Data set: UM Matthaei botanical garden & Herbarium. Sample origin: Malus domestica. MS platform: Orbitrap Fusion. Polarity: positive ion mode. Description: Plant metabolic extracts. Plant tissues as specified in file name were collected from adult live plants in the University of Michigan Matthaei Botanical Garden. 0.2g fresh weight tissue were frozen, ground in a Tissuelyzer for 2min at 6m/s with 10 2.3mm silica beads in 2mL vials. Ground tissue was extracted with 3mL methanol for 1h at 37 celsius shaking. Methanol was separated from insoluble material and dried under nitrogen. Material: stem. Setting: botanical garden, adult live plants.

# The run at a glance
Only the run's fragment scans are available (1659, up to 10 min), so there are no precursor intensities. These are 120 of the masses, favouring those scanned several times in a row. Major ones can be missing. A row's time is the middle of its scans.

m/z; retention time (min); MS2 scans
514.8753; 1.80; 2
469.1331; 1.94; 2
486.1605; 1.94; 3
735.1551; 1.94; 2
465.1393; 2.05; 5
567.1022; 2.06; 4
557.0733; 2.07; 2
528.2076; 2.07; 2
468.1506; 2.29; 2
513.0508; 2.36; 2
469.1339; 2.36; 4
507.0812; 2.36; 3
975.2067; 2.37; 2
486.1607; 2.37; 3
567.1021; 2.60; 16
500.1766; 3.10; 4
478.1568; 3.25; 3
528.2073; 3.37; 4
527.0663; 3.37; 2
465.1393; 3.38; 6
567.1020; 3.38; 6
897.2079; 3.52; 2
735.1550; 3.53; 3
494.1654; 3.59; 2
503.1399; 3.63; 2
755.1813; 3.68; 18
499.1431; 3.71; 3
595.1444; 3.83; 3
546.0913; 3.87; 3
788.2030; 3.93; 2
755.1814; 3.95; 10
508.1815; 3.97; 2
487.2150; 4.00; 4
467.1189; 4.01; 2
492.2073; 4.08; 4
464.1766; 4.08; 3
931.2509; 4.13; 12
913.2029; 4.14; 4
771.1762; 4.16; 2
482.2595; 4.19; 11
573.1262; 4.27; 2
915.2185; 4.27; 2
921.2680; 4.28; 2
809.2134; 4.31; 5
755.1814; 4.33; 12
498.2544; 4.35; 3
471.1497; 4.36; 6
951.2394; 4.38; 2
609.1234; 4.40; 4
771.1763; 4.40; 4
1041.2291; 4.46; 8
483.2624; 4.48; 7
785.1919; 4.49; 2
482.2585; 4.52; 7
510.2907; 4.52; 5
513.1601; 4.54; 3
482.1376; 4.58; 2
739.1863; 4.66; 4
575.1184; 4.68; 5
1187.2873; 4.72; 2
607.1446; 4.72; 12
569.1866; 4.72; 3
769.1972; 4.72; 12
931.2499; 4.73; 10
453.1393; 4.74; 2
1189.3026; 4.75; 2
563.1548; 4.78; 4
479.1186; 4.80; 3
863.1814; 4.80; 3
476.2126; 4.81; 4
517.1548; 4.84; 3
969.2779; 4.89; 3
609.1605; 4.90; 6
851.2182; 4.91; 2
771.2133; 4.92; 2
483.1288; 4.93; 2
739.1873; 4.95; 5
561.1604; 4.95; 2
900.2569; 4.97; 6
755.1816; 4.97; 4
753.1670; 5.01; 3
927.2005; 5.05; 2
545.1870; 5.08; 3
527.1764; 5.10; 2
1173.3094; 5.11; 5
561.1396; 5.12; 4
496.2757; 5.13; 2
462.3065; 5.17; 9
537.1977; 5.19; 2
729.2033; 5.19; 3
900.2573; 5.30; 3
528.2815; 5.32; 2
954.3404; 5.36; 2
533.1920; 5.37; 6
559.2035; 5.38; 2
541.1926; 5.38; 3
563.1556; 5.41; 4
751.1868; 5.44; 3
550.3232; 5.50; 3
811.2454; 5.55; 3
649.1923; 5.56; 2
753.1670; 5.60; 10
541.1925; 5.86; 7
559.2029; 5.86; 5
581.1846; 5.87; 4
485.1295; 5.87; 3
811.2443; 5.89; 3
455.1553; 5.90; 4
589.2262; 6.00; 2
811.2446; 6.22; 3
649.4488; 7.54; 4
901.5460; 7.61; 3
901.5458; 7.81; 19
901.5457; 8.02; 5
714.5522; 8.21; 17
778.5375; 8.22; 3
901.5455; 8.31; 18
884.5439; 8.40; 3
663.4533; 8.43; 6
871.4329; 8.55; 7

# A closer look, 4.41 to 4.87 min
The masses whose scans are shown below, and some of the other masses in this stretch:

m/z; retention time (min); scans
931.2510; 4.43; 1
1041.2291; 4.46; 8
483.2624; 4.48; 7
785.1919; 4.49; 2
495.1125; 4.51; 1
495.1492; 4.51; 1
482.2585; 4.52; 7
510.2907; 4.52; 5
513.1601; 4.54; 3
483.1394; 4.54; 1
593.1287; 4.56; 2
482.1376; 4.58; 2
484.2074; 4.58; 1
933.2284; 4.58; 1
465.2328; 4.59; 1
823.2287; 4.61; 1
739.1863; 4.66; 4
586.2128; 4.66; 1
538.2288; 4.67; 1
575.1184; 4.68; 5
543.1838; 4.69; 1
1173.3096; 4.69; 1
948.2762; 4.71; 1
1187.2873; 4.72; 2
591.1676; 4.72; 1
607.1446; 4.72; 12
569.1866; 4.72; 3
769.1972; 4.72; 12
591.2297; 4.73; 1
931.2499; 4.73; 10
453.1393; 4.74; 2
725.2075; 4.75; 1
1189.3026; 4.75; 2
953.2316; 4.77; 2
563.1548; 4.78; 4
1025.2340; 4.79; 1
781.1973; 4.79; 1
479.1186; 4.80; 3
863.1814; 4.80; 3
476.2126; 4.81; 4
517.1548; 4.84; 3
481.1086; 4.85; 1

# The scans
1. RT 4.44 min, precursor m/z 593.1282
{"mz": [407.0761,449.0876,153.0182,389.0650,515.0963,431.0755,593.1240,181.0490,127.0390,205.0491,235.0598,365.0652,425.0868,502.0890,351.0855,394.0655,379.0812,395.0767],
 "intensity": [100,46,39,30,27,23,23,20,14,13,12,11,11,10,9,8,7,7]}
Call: Ion C30H25O13+, likely [M+H]+ of C30H24O13; structure open. (p = 0.93).
Peaks:
- 127.0390 C6H7O3+
- 153.0182 C7H5O4+
- 181.0490 C9H9O4+
- 205.0491 C11H9O4+
- 235.0598 C12H11O5+
- 351.0855 C20H15O6+
- 365.0652 C20H13O7+
- 379.0812 C21H15O7+
- 389.0650 C22H13O7+
- 395.0767 C21H15O8+
- 407.0761 C22H15O8+
- 425.0868 C22H17O9+
- 431.0755 C24H15O8+
- 449.0876 C24H17O9+
- 515.0963 C28H19O10+
- 593.1240 C30H25O13+ (precursor)

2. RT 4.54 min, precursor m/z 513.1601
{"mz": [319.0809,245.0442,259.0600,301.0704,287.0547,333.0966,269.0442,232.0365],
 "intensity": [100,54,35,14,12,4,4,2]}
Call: Ion C23H29O13+, likely [M+H]+ of C23H28O13; structure open. (p = 0.96).
Peaks:
- 245.0442 C13H9O5+
- 259.0600 C14H11O5+
- 287.0547 C15H11O6+
- 301.0704 C16H13O6+
- 319.0809 C16H15O7+
- 333.0966 C17H17O7+

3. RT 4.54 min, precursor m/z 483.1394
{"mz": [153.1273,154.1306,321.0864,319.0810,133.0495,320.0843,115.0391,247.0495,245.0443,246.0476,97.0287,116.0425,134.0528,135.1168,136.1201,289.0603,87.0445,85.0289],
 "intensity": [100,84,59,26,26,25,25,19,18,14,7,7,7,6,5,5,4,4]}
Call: Best ion formula, uncertain: C22H25O12+. What was isolated is the M+2 isotope of that ion. (p = 0.68)

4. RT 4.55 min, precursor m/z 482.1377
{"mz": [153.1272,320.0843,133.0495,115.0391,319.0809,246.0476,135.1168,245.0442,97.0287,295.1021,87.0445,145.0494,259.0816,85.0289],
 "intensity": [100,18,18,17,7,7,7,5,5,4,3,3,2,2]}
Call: Ion C22H25O12+, likely [M+H]+ of C22H24O12; structure open. What was isolated is the M+1 isotope of that ion. (p = 0.86)

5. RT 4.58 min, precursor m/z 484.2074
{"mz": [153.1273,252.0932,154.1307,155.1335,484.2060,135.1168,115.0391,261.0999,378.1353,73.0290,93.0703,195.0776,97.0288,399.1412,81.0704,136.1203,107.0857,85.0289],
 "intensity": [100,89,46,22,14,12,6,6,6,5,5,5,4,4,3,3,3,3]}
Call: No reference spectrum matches. No formula scored well. Small ions: 135.1168 C10H15+, 115.0391 C5H7O3+, 73.0290 C3H5O2+.

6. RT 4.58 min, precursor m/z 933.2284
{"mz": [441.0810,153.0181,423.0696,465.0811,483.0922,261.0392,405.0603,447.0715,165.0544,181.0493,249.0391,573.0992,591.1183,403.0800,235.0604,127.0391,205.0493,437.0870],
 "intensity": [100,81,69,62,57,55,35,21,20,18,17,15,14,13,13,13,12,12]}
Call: Ion C42H45O24+, likely [M+H]+ of C42H44O24; structure open. (p = 0.90).
Peaks:
- 127.0391 C6H7O3+
- 153.0181 C7H5O4+
- 165.0544 C9H9O3+
- 181.0493 C9H9O4+
- 205.0493 C11H9O4+
- 235.0604 C12H11O5+
- 249.0391 C12H9O6+
- 261.0392 C13H9O6+
- 403.0800 C23H15O7+
- 405.0603 C22H13O8+
- 423.0696 C22H15O9+
- 437.0870 C23H17O9+
- 441.0810 C22H17O10+
- 447.0715 C24H15O9+
- 465.0811 C24H17O10+
- 483.0922 C24H19O11+
- 591.1183 C23H27O18+

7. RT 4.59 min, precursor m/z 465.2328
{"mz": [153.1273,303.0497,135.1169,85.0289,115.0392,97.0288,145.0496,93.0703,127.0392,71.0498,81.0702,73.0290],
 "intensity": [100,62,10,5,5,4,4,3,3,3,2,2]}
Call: The ion is C21H37O11+. (p = 1.00).
Peaks:
- 85.0289 C4H5O2+
- 97.0288 C5H5O2+
- 115.0392 C5H7O3+
- 135.1169 C10H15+
- 153.1273 C10H17O+

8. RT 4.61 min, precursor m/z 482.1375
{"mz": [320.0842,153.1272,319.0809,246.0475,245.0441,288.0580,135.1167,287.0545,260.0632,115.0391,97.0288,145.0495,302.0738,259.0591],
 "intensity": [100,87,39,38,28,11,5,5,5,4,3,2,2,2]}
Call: Ion C22H25O12+, likely [M+H]+ of C22H24O12; structure open. What was isolated is the M+1 isotope of that ion. (p = 0.91)

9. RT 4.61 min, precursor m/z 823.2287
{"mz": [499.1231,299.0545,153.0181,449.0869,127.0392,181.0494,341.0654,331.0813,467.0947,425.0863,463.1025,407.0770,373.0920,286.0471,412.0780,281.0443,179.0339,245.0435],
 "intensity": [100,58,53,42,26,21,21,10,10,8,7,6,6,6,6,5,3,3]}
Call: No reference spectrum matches. No formula scored well. Mass differences fit C12H20O10 to 499.1231. Small ions: 127.0392 C6H7O3+.

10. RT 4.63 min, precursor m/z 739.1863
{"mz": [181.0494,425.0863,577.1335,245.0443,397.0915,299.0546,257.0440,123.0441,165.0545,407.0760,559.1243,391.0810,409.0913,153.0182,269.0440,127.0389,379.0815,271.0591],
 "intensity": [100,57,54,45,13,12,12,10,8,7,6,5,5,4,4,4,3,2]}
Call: Ion C36H35O17+, likely [M+H]+ of C36H34O17; structure open. (p = 0.83). Class: Flavonoids.
Peaks:
- 123.0441 C7H7O2+
- 153.0182 C7H5O4+
- 165.0545 C9H9O3+
- 181.0494 C9H9O4+
- 245.0443 C13H9O5+
- 257.0440 C14H9O5+
- 299.0546 C16H11O6+
- 391.0810 C22H15O7+
- 397.0915 C21H17O8+
- 407.0760 C22H15O8+
- 409.0913 C22H17O8+
- 425.0863 C22H17O9+
- 559.1243 C30H23O11+
- 577.1335 C30H25O12+

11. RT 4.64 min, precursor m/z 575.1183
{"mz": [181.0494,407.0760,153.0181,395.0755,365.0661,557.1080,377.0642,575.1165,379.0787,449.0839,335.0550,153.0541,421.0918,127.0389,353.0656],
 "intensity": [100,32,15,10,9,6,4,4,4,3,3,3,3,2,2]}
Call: Ion C30H23O12+, likely [M+H]+ of C30H22O12; structure open. (p = 0.97).
Peaks:
- 153.0181 C7H5O4+
- 181.0494 C9H9O4+
- 365.0661 C20H13O7+
- 395.0755 C21H15O8+
- 407.0760 C22H15O8+
- 557.1080 C30H21O11+
- 575.1165 C30H23O12+ (precursor)

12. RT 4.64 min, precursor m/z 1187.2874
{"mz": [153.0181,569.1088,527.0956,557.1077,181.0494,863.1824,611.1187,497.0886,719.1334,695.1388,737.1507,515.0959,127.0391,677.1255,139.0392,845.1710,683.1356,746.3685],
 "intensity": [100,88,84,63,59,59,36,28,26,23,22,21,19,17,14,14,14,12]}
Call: Best ion formula, uncertain: C57H55O28+. (p = 0.52).
Peaks:
- 127.0391 C6H7O3+
- 139.0392 C7H7O3+
- 153.0181 C7H5O4+
- 181.0494 C9H9O4+
- 497.0886 C28H17O9+
- 515.0959 C28H19O10+
- 677.1255 C19H33O26+
- 683.1356 C18H35O27+
- 845.1710 C45H33O17+
- 863.1824 C45H35O18+

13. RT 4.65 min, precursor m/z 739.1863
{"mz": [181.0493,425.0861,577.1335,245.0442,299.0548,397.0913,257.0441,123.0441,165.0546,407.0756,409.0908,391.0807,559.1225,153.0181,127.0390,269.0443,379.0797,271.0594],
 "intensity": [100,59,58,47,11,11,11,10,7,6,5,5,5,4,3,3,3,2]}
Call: Ion C36H35O17+, likely [M+H]+ of C36H34O17; structure open. (p = 0.83). Class: Flavonoids.
Peaks:
- 123.0441 C7H7O2+
- 165.0546 C9H9O3+
- 181.0493 C9H9O4+
- 245.0442 C13H9O5+
- 257.0441 C14H9O5+
- 299.0548 C16H11O6+
- 391.0807 C22H15O7+
- 397.0913 C21H17O8+
- 407.0756 C22H15O8+
- 409.0908 C22H17O8+
- 425.0861 C22H17O9+
- 559.1225 C30H23O11+
- 577.1335 C30H25O12+

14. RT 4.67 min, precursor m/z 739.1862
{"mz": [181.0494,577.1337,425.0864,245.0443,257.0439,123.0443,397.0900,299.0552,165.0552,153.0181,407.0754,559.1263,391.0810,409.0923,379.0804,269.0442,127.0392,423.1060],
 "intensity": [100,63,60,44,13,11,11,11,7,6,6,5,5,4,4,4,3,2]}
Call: Ion C36H35O17+, likely [M+H]+ of C36H34O17; structure open. (p = 0.83). Class: Flavonoids.
Peaks:
- 123.0443 C7H7O2+
- 153.0181 C7H5O4+
- 165.0552 C9H9O3+
- 181.0494 C9H9O4+
- 245.0443 C13H9O5+
- 257.0439 C14H9O5+
- 299.0552 C16H11O6+
- 391.0810 C22H15O7+
- 407.0754 C22H15O8+
- 409.0923 C22H17O8+
- 425.0864 C22H17O9+
- 559.1263 C30H23O11+
- 577.1337 C30H25O12+

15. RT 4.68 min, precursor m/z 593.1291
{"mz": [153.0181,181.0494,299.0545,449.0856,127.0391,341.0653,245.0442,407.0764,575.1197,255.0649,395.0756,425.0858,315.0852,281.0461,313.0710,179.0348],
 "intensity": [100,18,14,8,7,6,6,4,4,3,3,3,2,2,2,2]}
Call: Best ion formula, uncertain: C30H25O13+. (p = 0.86).
Peaks:
- 127.0391 C6H7O3+
- 153.0181 C7H5O4+
- 181.0494 C9H9O4+
- 245.0442 C13H9O5+
- 299.0545 C16H11O6+
- 341.0653 C18H13O7+
- 449.0856 C24H17O9+

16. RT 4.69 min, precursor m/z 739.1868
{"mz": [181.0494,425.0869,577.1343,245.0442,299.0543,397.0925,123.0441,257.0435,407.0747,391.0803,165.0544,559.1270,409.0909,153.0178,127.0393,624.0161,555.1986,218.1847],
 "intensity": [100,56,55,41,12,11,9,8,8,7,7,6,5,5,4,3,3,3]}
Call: Ion C36H35O17+, likely [M+H]+ of C36H34O17; structure open. (p = 0.83). Class: Flavonoids.
Peaks:
- 123.0441 C7H7O2+
- 153.0178 C7H5O4+
- 165.0544 C9H9O3+
- 181.0494 C9H9O4+
- 245.0442 C13H9O5+
- 257.0435 C14H9O5+
- 299.0543 C16H11O6+
- 391.0803 C22H15O7+
- 397.0925 C21H17O8+
- 407.0747 C22H15O8+
- 409.0909 C22H17O8+
- 425.0869 C22H17O9+
- 577.1343 C30H25O12+

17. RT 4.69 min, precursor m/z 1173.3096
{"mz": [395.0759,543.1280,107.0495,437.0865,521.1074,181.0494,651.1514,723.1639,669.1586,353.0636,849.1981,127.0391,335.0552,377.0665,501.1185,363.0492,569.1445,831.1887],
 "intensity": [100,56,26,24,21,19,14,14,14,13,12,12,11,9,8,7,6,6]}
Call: Best ion formula, uncertain: C57H57O27+. This scan alone may not settle the call. (p = 0.77).
Peaks:
- 107.0495 C7H7O+
- 127.0391 C6H7O3+
- 181.0494 C9H9O4+
- 335.0552 C19H11O6+
- 363.0492 C20H11O7+
- 377.0665 C21H13O7+
- 395.0759 C21H15O8+
- 437.0865 C23H17O9+
- 501.1185 C28H21O9+
- 723.1639 C28H35O22+
- 831.1887 C45H35O16+
- 849.1981 C34H41O25+

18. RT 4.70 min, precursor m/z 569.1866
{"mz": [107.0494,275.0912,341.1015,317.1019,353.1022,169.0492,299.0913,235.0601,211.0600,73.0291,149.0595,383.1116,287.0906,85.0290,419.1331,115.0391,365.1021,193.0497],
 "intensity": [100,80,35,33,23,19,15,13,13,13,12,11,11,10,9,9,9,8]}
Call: [M+H]+ of C26H32O14; a weak lead is O=C(CCc1ccc(O)cc1)c1c(O)cc(O)cc1OC1OC(CO)C(O)C(O)C1OC1OCC(O)C(O)C1O or something close to it. (p = 0.51).
Peaks:
- 73.0291 C3H5O2+
- 85.0290 C4H5O2+
- 107.0494 C7H7O+
- 115.0391 C5H7O3+
- 149.0595 C9H9O2+
- 169.0492 C8H9O4+
- 193.0497 C10H9O4+
- 211.0600 C10H11O5+
- 235.0601 C12H11O5+
- 275.0912 C15H15O5+
- 287.0906 C16H15O5+
- 299.0913 C17H15O5+
- 317.1019 C17H17O6+
- 341.1015 C19H17O6+
- 419.1331 C21H23O9+

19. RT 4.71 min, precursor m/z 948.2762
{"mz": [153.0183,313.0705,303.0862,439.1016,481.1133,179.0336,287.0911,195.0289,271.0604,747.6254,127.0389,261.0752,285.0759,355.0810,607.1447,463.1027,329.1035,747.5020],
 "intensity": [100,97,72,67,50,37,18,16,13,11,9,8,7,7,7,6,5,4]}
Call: Best ion formula, uncertain: C43H50NO23+. This ion alone may not settle the call. (p = 0.75).
Peaks:
- 127.0389 C6H7O3+
- 153.0183 C7H5O4+
- 179.0336 C9H7O4+
- 195.0289 C9H7O5+
- 261.0752 C14H13O5+
- 271.0604 C15H11O5+
- 285.0759 C16H13O5+
- 287.0911 C16H15O5+
- 303.0862 C16H15O6+
- 313.0705 C17H13O6+
- 329.1035 C18H17O6+
- 355.0810 C19H15O7+
- 439.1016 C23H19O9+
- 463.1027 C25H19O9+
- 481.1133 C25H21O10+
- 607.1447 C31H27O13+

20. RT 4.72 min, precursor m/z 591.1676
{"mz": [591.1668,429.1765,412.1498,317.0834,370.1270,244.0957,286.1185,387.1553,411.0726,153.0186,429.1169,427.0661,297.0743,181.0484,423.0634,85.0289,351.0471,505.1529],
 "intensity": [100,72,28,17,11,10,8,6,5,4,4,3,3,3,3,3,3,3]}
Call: Elutes with scan 18, and the two masses fit one molecule, C26H32O14, as [M+H]+ there and [M+Na]+ here. So this ion is probably C26H32NaO14+.
Peaks:
- 153.0186 C7H5O4+
- 244.0957 C11H16O6+•
- 286.1185 C15H19NaO4+•
- 297.0743 C15H14NaO5+
- 317.0834 C11H18NaO9+
- 370.1270 C17H22O9+•
- 387.1553 C23H24NaO4+
- 412.1498 C21H25NaO7+•
- 427.0661 C19H16NaO10+
- 429.1169 C20H22NaO9+
- 429.1765 C20H29O10+
- 591.1668 C26H32NaO14+ (precursor)

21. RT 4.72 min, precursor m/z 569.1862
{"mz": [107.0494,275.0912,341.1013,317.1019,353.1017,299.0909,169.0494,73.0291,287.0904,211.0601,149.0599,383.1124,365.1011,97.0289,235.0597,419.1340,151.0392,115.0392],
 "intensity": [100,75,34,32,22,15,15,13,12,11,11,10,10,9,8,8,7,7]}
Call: [M+H]+ of C26H32O14; a weak lead is O=C(CCc1ccc(O)cc1)c1c(O)cc(O)cc1OC1OC(CO)C(O)C(O)C1OC1OCC(O)C(O)C1O or something close to it. (p = 0.51).
Peaks:
- 73.0291 C3H5O2+
- 97.0289 C5H5O2+
- 107.0494 C7H7O+
- 115.0392 C5H7O3+
- 149.0599 C9H9O2+
- 151.0392 C8H7O3+
- 169.0494 C8H9O4+
- 211.0601 C10H11O5+
- 235.0597 C12H11O5+
- 275.0912 C15H15O5+
- 287.0904 C16H15O5+
- 299.0909 C17H15O5+
- 317.1019 C17H17O6+
- 341.1013 C19H17O6+
- 419.1340 C21H23O9+

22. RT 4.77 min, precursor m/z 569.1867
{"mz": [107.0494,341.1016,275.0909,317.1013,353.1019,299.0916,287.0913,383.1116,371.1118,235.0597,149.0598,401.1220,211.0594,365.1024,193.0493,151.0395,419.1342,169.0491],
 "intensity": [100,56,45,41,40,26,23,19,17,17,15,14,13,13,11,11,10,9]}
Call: [M+H]+ of C26H32O14; a weak lead is O=C(CCc1ccc(O)cc1)c1c(O)cc(O)cc1OC1OC(CO)C(O)C(O)C1OC1OCC(O)C(O)C1O or something close to it. (p = 0.51).
Peaks:
- 107.0494 C7H7O+
- 149.0598 C9H9O2+
- 151.0395 C8H7O3+
- 169.0491 C8H9O4+
- 193.0493 C10H9O4+
- 211.0594 C10H11O5+
- 235.0597 C12H11O5+
- 275.0909 C15H15O5+
- 287.0913 C16H15O5+
- 299.0916 C17H15O5+
- 317.1013 C17H17O6+
- 341.1016 C19H17O6+
- 371.1118 C20H19O7+
- 401.1220 C21H21O8+
- 419.1342 C21H23O9+

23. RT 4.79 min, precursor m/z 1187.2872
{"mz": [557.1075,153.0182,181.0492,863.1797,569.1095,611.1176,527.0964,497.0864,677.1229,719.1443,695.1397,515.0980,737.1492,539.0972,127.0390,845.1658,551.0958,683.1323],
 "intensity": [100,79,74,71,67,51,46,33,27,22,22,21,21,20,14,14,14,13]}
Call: Best ion formula, uncertain: C57H55O28+. (p = 0.52).
Peaks:
- 127.0390 C6H7O3+
- 153.0182 C7H5O4+
- 181.0492 C9H9O4+
- 497.0864 C28H17O9+
- 515.0980 C28H19O10+
- 683.1323 C25H31O22+
- 719.1443 C32H31O19+
- 845.1658 C34H37O25+
- 863.1797 C45H35O18+

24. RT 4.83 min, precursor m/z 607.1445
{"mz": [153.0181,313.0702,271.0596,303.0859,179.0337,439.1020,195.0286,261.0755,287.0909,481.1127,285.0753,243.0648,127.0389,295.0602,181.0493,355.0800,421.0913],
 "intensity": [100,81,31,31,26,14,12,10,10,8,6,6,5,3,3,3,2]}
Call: Comes out with scan 18, and together they fit one molecule, C26H32O14, as [M+H]+ there and [M+K]+ here. From this scan alone: Ion C31H27O13+, likely [M+H]+ of C31H26O13; structure open. (p = 0.91). Class: Flavonoids.
Peaks:
- 127.0389 C6H7O3+
- 153.0181 C7H5O4+
- 179.0337 C9H7O4+
- 195.0286 C9H7O5+
- 243.0648 C14H11O4+
- 261.0755 C14H13O5+
- 271.0596 C15H11O5+
- 285.0753 C16H13O5+
- 287.0909 C16H15O5+
- 303.0859 C16H15O6+
- 313.0702 C17H13O6+
- 439.1020 C23H19O9+
- 481.1127 C25H21O10+

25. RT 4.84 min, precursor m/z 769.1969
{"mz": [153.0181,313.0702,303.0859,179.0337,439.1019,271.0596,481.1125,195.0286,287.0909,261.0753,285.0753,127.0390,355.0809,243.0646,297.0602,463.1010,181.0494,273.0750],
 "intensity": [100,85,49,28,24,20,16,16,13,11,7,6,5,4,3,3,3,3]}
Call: Ion C37H37O18+, likely [M+H]+ of C37H36O18; structure open. (p = 0.98).
Peaks:
- 127.0390 C6H7O3+
- 153.0181 C7H5O4+
- 179.0337 C9H7O4+
- 195.0286 C9H7O5+
- 261.0753 C14H13O5+
- 271.0596 C15H11O5+
- 285.0753 C16H13O5+
- 287.0909 C16H15O5+
- 303.0859 C16H15O6+
- 313.0702 C17H13O6+
- 355.0809 C19H15O7+
- 439.1019 C23H19O9+
- 481.1125 C25H21O10+

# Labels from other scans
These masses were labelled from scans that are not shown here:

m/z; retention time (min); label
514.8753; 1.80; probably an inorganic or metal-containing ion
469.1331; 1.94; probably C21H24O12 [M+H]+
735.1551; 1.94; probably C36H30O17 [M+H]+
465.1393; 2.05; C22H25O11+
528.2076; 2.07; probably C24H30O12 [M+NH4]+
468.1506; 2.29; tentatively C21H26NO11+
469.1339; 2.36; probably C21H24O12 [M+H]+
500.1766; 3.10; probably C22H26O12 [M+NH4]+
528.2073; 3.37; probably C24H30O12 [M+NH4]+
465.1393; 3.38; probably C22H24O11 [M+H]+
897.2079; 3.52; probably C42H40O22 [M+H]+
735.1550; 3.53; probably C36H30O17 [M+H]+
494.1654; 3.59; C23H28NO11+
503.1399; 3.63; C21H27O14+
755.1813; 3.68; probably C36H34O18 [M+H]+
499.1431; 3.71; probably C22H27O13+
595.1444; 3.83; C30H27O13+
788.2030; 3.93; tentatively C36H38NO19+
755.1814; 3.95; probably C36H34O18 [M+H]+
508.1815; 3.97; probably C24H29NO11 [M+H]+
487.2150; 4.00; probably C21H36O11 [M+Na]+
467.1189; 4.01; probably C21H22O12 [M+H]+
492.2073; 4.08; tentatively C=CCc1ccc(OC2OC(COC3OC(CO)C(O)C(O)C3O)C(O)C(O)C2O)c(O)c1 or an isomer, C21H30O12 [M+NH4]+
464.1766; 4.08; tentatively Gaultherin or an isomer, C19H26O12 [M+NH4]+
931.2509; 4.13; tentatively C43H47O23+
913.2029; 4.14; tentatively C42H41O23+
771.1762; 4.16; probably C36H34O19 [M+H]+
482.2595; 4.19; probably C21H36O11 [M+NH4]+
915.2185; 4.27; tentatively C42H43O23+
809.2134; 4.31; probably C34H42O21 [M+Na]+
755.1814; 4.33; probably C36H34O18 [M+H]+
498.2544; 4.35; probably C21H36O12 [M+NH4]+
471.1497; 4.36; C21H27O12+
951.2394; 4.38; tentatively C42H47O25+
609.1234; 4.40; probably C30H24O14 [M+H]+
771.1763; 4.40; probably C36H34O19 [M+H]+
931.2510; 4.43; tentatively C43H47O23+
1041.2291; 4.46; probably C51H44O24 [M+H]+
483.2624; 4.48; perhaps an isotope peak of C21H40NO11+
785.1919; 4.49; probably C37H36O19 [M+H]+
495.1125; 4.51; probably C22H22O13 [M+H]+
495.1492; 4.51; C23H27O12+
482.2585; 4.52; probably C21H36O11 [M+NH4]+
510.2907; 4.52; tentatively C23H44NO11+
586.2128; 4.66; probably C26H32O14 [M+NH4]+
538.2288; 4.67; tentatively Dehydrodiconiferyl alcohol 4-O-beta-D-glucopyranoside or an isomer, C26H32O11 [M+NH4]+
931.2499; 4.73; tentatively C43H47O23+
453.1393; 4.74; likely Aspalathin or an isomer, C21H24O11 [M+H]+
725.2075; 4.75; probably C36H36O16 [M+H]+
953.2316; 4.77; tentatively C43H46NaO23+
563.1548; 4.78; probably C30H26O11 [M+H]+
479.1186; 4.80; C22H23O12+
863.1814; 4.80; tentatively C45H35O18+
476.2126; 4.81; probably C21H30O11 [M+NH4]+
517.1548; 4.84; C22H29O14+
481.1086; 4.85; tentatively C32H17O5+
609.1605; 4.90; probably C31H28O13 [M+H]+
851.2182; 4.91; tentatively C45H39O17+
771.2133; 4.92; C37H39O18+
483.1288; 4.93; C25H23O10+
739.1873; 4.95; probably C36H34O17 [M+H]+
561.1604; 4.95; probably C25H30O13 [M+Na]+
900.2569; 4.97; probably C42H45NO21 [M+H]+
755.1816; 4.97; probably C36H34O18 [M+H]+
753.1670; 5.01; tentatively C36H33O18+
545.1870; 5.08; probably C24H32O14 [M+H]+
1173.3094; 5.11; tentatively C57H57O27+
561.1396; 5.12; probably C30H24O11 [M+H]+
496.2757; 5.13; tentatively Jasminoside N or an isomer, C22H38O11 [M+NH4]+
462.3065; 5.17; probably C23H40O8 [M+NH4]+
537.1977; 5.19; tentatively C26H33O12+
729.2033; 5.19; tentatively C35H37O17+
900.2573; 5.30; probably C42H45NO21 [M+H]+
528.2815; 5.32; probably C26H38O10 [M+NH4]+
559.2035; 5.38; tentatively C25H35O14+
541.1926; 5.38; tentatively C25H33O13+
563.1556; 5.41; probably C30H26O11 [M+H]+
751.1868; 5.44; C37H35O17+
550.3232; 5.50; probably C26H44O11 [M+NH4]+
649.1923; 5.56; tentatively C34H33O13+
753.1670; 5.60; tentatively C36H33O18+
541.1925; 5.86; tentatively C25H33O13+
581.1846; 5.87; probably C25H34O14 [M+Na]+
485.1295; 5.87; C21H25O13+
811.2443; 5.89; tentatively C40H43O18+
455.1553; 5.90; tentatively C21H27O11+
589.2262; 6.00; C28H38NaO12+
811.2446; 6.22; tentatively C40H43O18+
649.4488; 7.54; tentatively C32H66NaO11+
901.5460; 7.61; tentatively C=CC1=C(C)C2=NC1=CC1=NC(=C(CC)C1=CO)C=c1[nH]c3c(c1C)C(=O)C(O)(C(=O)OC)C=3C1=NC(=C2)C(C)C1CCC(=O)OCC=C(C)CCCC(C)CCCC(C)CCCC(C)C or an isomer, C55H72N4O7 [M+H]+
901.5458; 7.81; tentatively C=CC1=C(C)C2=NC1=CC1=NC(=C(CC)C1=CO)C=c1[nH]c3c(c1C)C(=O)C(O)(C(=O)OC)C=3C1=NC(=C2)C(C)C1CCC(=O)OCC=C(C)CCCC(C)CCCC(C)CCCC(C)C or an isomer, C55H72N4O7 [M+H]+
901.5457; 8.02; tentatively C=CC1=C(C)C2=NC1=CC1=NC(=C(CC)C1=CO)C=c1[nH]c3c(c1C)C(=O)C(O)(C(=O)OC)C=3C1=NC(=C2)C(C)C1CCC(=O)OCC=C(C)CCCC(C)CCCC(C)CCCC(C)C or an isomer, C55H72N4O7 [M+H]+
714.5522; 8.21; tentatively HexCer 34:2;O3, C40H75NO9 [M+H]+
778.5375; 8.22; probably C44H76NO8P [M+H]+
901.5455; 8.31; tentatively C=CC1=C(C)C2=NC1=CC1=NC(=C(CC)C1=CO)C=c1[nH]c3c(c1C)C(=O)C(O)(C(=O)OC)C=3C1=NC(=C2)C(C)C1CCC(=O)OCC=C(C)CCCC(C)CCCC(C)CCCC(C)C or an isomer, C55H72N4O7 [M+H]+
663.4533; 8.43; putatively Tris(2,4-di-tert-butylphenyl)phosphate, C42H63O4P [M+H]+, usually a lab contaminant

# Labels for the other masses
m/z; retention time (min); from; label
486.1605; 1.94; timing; probably [M+NH4]+ of the molecule that gives 469.1331 (C21H24O12)
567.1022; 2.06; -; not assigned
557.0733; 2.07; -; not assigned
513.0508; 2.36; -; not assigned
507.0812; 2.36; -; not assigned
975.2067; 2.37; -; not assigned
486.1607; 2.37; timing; probably [M+NH4]+ of the molecule that gives 469.1339 (C21H24O12)
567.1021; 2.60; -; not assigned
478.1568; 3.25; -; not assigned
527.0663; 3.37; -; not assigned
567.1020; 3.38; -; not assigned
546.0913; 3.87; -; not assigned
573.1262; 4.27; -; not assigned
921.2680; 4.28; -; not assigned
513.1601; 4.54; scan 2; probably C23H28O13 [M+H]+
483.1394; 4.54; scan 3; perhaps an isotope peak of C22H25O12+
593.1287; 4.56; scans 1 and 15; probably C30H24O13 [M+H]+
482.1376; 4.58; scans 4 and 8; perhaps an isotope peak of C22H25O12+
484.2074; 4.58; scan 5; not assigned
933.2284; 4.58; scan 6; probably C42H44O24 [M+H]+
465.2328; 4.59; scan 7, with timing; probably [M+H]+ of the molecule that gives 482.2585 (C21H36O11)
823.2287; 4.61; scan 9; not assigned
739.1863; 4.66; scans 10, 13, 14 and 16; probably C36H34O17 [M+H]+
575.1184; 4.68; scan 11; probably C30H22O12 [M+H]+
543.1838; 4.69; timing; probably [M+Na]+ of the molecule that gives 538.2288 (C26H32O11)
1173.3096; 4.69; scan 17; tentatively C57H57O27+
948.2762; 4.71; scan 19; tentatively C43H50NO23+
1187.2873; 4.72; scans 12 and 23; tentatively C57H55O28+
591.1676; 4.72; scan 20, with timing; probably [M+Na]+ of the molecule that gives 569.1866 (C26H32O14)
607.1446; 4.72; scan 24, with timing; probably C31H26O13 [M+H]+, though it may just be [M+K]+ of the molecule that gives 569.1866 (C26H32O14)
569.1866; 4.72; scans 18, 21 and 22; tentatively O=C(CCc1ccc(O)cc1)c1c(O)cc(O)cc1OC1OC(CO)C(O)C(O)C1OC1OCC(O)C(O)C1O or an isomer, C26H32O14 [M+H]+
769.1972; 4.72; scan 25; probably C37H36O18 [M+H]+
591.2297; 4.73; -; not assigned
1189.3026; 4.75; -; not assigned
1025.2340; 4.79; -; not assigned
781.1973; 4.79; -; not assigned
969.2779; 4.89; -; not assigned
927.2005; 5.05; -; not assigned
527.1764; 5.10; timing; probably [M+H-H2O]+ of the molecule that gives 545.1870 (C24H32O14)
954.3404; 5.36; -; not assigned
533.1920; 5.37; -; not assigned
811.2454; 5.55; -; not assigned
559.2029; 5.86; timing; probably [M+H]+ of the molecule that gives 581.1846 (C25H34O14)
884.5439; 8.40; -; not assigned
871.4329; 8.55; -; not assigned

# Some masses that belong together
- At 1.94 min, 2 masses probably come from one molecule, C21H24O12: 469.1331 [M+H]+ and 486.1605 [M+NH4]+.
- At 2.36 min, 2 masses probably come from one molecule, C21H24O12: 469.1339 [M+H]+ and 486.1607 [M+NH4]+.
- At 4.52 min, 2 masses probably come from one molecule, C21H36O11: 482.2585 [M+NH4]+ and 465.2328 [M+H]+.
- At 4.67 min, 2 masses probably come from one molecule, tentatively Dehydrodiconiferyl alcohol 4-O-beta-D-glucopyranoside or an isomer (C26H32O11): 538.2288 [M+NH4]+ and 543.1838 [M+Na]+.
- At 4.72 min, 2 masses probably come from one molecule, tentatively O=C(CCc1ccc(O)cc1)c1c(O)cc(O)cc1OC1OC(CO)C(O)C(O)C1OC1OCC(O)C(O)C1O or an isomer (C26H32O14): 569.1866 [M+H]+ and 591.1676 [M+Na]+.
- At 5.08 min, 2 masses probably come from one molecule, C24H32O14: 545.1870 [M+H]+ and 527.1764 [M+H-H2O]+.
- At 5.87 min, 2 masses probably come from one molecule, C25H34O14: 581.1846 [M+Na]+ and 559.2029 [M+H]+.